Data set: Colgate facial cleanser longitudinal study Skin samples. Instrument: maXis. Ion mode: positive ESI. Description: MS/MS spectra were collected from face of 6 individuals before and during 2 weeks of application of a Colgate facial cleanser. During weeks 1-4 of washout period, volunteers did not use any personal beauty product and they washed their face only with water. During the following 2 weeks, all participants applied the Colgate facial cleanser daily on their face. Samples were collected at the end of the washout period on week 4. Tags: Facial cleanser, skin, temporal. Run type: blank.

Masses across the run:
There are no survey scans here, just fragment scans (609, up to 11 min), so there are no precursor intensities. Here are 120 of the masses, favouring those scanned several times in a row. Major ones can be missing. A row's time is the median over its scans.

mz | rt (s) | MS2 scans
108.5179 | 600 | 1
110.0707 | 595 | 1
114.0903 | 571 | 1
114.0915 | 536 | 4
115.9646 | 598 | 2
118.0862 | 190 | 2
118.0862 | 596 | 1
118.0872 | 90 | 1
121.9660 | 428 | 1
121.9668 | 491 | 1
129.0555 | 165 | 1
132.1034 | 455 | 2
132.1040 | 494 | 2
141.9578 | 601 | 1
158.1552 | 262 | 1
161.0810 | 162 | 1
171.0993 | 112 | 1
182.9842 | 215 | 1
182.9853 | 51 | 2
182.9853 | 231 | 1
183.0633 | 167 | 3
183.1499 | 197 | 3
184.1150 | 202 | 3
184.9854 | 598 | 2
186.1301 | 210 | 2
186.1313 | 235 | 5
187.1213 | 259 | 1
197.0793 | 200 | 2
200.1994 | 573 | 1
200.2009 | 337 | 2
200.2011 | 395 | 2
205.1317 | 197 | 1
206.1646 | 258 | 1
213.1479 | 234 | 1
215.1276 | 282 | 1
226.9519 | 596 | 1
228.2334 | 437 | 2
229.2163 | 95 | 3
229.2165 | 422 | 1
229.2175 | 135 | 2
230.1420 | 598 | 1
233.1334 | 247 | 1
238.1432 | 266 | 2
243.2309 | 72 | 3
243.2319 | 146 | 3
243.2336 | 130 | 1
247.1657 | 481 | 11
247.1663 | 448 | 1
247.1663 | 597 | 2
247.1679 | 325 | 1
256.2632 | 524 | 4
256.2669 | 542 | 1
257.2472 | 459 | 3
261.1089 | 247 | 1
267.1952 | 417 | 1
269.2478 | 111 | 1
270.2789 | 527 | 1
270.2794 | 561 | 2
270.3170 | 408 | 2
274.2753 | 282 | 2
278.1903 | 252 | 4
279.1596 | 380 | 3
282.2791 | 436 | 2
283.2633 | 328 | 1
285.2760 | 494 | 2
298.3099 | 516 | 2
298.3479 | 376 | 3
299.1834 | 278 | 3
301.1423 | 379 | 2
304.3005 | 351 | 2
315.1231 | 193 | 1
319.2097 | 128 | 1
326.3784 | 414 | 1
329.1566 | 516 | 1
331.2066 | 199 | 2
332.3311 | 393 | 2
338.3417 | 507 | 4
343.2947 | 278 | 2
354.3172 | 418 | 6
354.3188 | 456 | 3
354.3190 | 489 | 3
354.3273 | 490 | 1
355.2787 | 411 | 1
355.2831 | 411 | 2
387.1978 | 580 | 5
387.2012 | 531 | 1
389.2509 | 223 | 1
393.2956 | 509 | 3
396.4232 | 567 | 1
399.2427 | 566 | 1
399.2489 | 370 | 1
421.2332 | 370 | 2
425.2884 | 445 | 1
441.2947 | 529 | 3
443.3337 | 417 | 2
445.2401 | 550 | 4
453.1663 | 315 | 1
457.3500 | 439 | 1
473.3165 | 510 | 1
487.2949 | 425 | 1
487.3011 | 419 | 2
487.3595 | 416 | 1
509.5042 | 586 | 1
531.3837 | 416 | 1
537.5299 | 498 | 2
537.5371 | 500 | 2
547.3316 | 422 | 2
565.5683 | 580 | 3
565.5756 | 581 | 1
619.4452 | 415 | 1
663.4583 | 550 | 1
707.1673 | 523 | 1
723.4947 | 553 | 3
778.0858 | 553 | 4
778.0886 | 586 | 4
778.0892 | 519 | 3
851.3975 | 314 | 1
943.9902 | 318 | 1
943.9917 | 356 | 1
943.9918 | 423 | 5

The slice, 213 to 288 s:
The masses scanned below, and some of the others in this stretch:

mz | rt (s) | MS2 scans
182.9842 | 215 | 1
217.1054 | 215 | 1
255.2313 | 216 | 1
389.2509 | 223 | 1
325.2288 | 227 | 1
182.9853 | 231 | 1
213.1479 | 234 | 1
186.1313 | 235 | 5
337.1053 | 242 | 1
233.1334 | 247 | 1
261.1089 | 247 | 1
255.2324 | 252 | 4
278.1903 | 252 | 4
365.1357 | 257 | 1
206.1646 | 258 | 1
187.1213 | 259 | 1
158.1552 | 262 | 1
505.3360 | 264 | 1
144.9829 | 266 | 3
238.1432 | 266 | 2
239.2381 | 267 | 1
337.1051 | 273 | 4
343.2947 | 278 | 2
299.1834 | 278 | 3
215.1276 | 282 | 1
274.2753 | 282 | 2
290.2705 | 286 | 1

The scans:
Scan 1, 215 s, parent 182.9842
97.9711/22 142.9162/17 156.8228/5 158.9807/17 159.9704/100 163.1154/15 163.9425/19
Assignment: Reads as inorganic or metal-containing ion. This scan alone may not settle the call. Confidence 0.75.

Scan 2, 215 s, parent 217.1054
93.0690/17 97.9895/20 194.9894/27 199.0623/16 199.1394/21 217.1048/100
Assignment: Best ion formula, uncertain: C10H17O5+. This scan alone may not settle the call.

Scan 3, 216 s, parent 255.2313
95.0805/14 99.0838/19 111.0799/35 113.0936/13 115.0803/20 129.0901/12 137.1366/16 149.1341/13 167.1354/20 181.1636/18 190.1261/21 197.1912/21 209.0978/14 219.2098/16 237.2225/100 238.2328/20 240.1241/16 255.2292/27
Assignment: Losses from the precursor: 2 H2O to 219.2098. Peaks explained: 237.2225 C16H29O+, 111.0799 C7H11O+. Likely the lipid FA 16:1 (C16H30O2, [M+H]+).

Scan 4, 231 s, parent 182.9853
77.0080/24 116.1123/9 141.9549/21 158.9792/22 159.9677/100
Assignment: Reads as inorganic or metal-containing ion. This scan alone may not settle the call. Confidence 0.77.

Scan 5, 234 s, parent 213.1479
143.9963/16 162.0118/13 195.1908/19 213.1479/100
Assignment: Best ion formula, uncertain: C12H21O3+. This scan alone may not settle the call.

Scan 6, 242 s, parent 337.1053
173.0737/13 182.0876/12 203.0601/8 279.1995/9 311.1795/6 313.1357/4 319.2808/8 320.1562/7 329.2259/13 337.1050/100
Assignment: Best ion formula, uncertain: C18H18NaO5+. Another ion of the same compound would help confirm this.

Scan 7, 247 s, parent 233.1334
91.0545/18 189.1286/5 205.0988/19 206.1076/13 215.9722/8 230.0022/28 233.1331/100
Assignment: Composition C18H17+; not identified further. This scan alone may not settle the call.

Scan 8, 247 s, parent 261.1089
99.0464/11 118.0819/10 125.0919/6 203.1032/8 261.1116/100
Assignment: Best ion formula, uncertain: C13H18NaO4+.

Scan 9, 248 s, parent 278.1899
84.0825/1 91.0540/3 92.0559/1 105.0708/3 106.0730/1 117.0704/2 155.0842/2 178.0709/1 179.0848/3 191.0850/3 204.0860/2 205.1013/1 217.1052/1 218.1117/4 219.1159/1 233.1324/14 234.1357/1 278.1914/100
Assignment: Composition C20H24N+; not identified further. Confidence 1.00. Likely class: Dibenzocycloheptenes.

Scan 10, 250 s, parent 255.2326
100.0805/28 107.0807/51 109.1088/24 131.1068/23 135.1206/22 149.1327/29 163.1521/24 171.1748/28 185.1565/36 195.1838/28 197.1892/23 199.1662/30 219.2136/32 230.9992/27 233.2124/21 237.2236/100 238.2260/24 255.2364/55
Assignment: Losses from the precursor: H2O to 237.2236.

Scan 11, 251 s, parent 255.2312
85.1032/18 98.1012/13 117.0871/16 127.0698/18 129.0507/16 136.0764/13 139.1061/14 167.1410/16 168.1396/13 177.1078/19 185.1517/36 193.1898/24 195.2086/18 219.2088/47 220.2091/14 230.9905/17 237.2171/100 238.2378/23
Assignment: Losses from the precursor: 2 H2O to 219.2088. Peaks explained: 219.2088 C16H27+, 185.1517 C11H21O2+. Likely formula C16H30O2 ([M+H]+, ion C16H31O2+).

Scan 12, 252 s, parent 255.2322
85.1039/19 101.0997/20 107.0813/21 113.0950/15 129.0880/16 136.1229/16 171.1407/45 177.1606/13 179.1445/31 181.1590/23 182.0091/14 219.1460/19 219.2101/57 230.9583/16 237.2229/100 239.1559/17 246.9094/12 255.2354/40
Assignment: Losses from the precursor: H2O to 237.2229, 2 H2O to 219.2101. Assigned product ions: 237.2229 C16H29O+, 219.2101 C16H27+, 181.1590 C12H21O+, 113.0950 C7H13O+. Likely formula C16H30O2 ([M+H]+, ion C16H31O2+). Some main peaks are unassigned, so the spectrum may be mixed.

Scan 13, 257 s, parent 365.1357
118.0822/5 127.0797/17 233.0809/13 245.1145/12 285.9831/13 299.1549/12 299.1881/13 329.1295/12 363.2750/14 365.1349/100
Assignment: Best ion formula, uncertain: C20H22NaO5+. Another ion of the same compound would help confirm this.

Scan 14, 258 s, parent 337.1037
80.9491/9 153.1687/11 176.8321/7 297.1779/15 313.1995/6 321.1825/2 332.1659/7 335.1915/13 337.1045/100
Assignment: Best ion formula, uncertain: C18H18NaO5+. Another ion of the same compound would help confirm this.

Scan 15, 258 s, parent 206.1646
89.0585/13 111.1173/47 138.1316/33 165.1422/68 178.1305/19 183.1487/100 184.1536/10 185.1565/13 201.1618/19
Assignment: Best ion formula, uncertain: C12H20N3+. Another ion of the same compound would help confirm this. Some main peaks are unassigned, so the spectrum may be mixed.

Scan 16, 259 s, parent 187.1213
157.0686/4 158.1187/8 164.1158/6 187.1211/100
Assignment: Best ion formula, uncertain: C10H16N2Na+. Another ion of the same compound would help confirm this.

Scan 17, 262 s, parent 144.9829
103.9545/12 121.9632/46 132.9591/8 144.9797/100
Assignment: Probably not a sample metabolite as such: chromium adduct ion, CrC2H7NO3+. Confidence 0.86.

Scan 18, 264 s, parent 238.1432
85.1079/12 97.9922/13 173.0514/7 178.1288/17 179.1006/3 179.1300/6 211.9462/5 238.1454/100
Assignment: Best ion formula, uncertain: C13H20NO3+. This scan alone may not settle the call.

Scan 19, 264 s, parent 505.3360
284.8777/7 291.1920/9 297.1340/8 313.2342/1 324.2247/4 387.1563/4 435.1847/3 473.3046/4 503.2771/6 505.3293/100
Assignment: Best ion formula, uncertain: C24H50NaO9+. Another ion of the same compound would help confirm this.

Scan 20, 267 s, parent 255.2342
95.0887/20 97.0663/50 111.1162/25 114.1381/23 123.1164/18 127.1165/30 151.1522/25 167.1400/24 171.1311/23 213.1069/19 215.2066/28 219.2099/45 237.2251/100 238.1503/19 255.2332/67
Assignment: Losses from the precursor: H2O to 237.2251.

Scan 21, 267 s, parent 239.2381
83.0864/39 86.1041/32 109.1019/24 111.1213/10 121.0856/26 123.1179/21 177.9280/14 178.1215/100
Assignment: Not annotated.

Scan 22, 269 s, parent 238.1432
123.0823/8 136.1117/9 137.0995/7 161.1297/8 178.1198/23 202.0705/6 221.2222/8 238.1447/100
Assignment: Best ion formula, uncertain: C13H20NO3+. This scan alone may not settle the call.

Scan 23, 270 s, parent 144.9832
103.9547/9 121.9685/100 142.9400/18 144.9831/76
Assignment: Best ion formula, uncertain: C5H2N2NaS+. Some main peaks are unassigned, so the spectrum may be mixed.

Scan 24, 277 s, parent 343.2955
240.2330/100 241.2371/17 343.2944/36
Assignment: Composition C19H39N2O3+; not identified further. Confidence 1.00. Likely class: Carboxylic acids and derivatives.

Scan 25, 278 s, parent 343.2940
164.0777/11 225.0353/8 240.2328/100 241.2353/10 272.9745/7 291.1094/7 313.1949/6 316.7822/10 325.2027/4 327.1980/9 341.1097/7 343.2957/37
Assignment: Composition C19H39N2O3+; not identified further. This scan alone may not settle the call. Confidence 0.97.

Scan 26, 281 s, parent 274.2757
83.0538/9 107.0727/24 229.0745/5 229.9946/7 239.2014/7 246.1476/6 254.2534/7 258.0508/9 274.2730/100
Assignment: Best ion formula, uncertain: C16H36NO2+. This scan alone may not settle the call.

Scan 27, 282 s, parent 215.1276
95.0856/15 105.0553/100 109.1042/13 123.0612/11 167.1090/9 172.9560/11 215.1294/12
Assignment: Fragments: 105.0553 C4H9O3+, 95.0856 C7H11+. Best ion formula, uncertain: C11H19O4+. Confidence 0.64. Likely class: Carboxylic acids and derivatives.

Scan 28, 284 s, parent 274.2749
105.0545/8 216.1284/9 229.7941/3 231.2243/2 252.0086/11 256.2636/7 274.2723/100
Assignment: Losses from the precursor: H2O to 256.2636. Best ion formula, uncertain: C16H36NO2+. This scan alone may not settle the call.

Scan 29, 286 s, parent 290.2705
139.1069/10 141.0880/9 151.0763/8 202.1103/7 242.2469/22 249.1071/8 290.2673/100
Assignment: Best ion formula, uncertain: C16H36NO3+. This scan alone may not settle the call.

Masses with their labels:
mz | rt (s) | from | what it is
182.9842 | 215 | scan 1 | probably an inorganic or metal-containing ion
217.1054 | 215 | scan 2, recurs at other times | tentatively C10H17O5+ (perhaps background, or a peak's tail)
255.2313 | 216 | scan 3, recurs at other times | likely FA 16:1, C16H30O2 [M+H]+ (perhaps background, or a peak's tail)
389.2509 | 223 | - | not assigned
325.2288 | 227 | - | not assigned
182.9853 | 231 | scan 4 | probably an inorganic or metal-containing ion
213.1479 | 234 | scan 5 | tentatively C12H21O3+
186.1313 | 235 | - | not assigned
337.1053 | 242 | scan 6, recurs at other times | tentatively C18H18NaO5+ (perhaps background, or a peak's tail)
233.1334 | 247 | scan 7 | probably C18H17+
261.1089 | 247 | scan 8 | tentatively C13H18NaO4+
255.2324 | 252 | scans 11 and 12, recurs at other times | probably C16H30O2 [M+H]+ (perhaps background, or a peak's tail)
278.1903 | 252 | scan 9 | C20H24N+
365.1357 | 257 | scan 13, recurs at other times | tentatively C20H22NaO5+ (perhaps background, or a peak's tail)
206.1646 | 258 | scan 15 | tentatively C12H20N3+ (the spectrum may be mixed)
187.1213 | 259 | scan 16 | tentatively C10H16N2Na+
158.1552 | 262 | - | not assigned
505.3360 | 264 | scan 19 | tentatively C24H50NaO9+
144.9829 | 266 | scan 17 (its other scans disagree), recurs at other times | probably a chromium adduct ion (perhaps background, or a peak's tail)
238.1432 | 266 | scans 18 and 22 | tentatively C13H20NO3+
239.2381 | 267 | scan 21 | not assigned
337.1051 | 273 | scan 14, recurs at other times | tentatively C18H18NaO5+ (perhaps background, or a peak's tail)
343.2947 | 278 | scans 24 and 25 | C19H39N2O3+
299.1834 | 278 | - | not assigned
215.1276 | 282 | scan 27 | tentatively C11H19O4+
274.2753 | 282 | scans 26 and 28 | tentatively C16H36NO2+
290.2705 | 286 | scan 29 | tentatively C16H36NO3+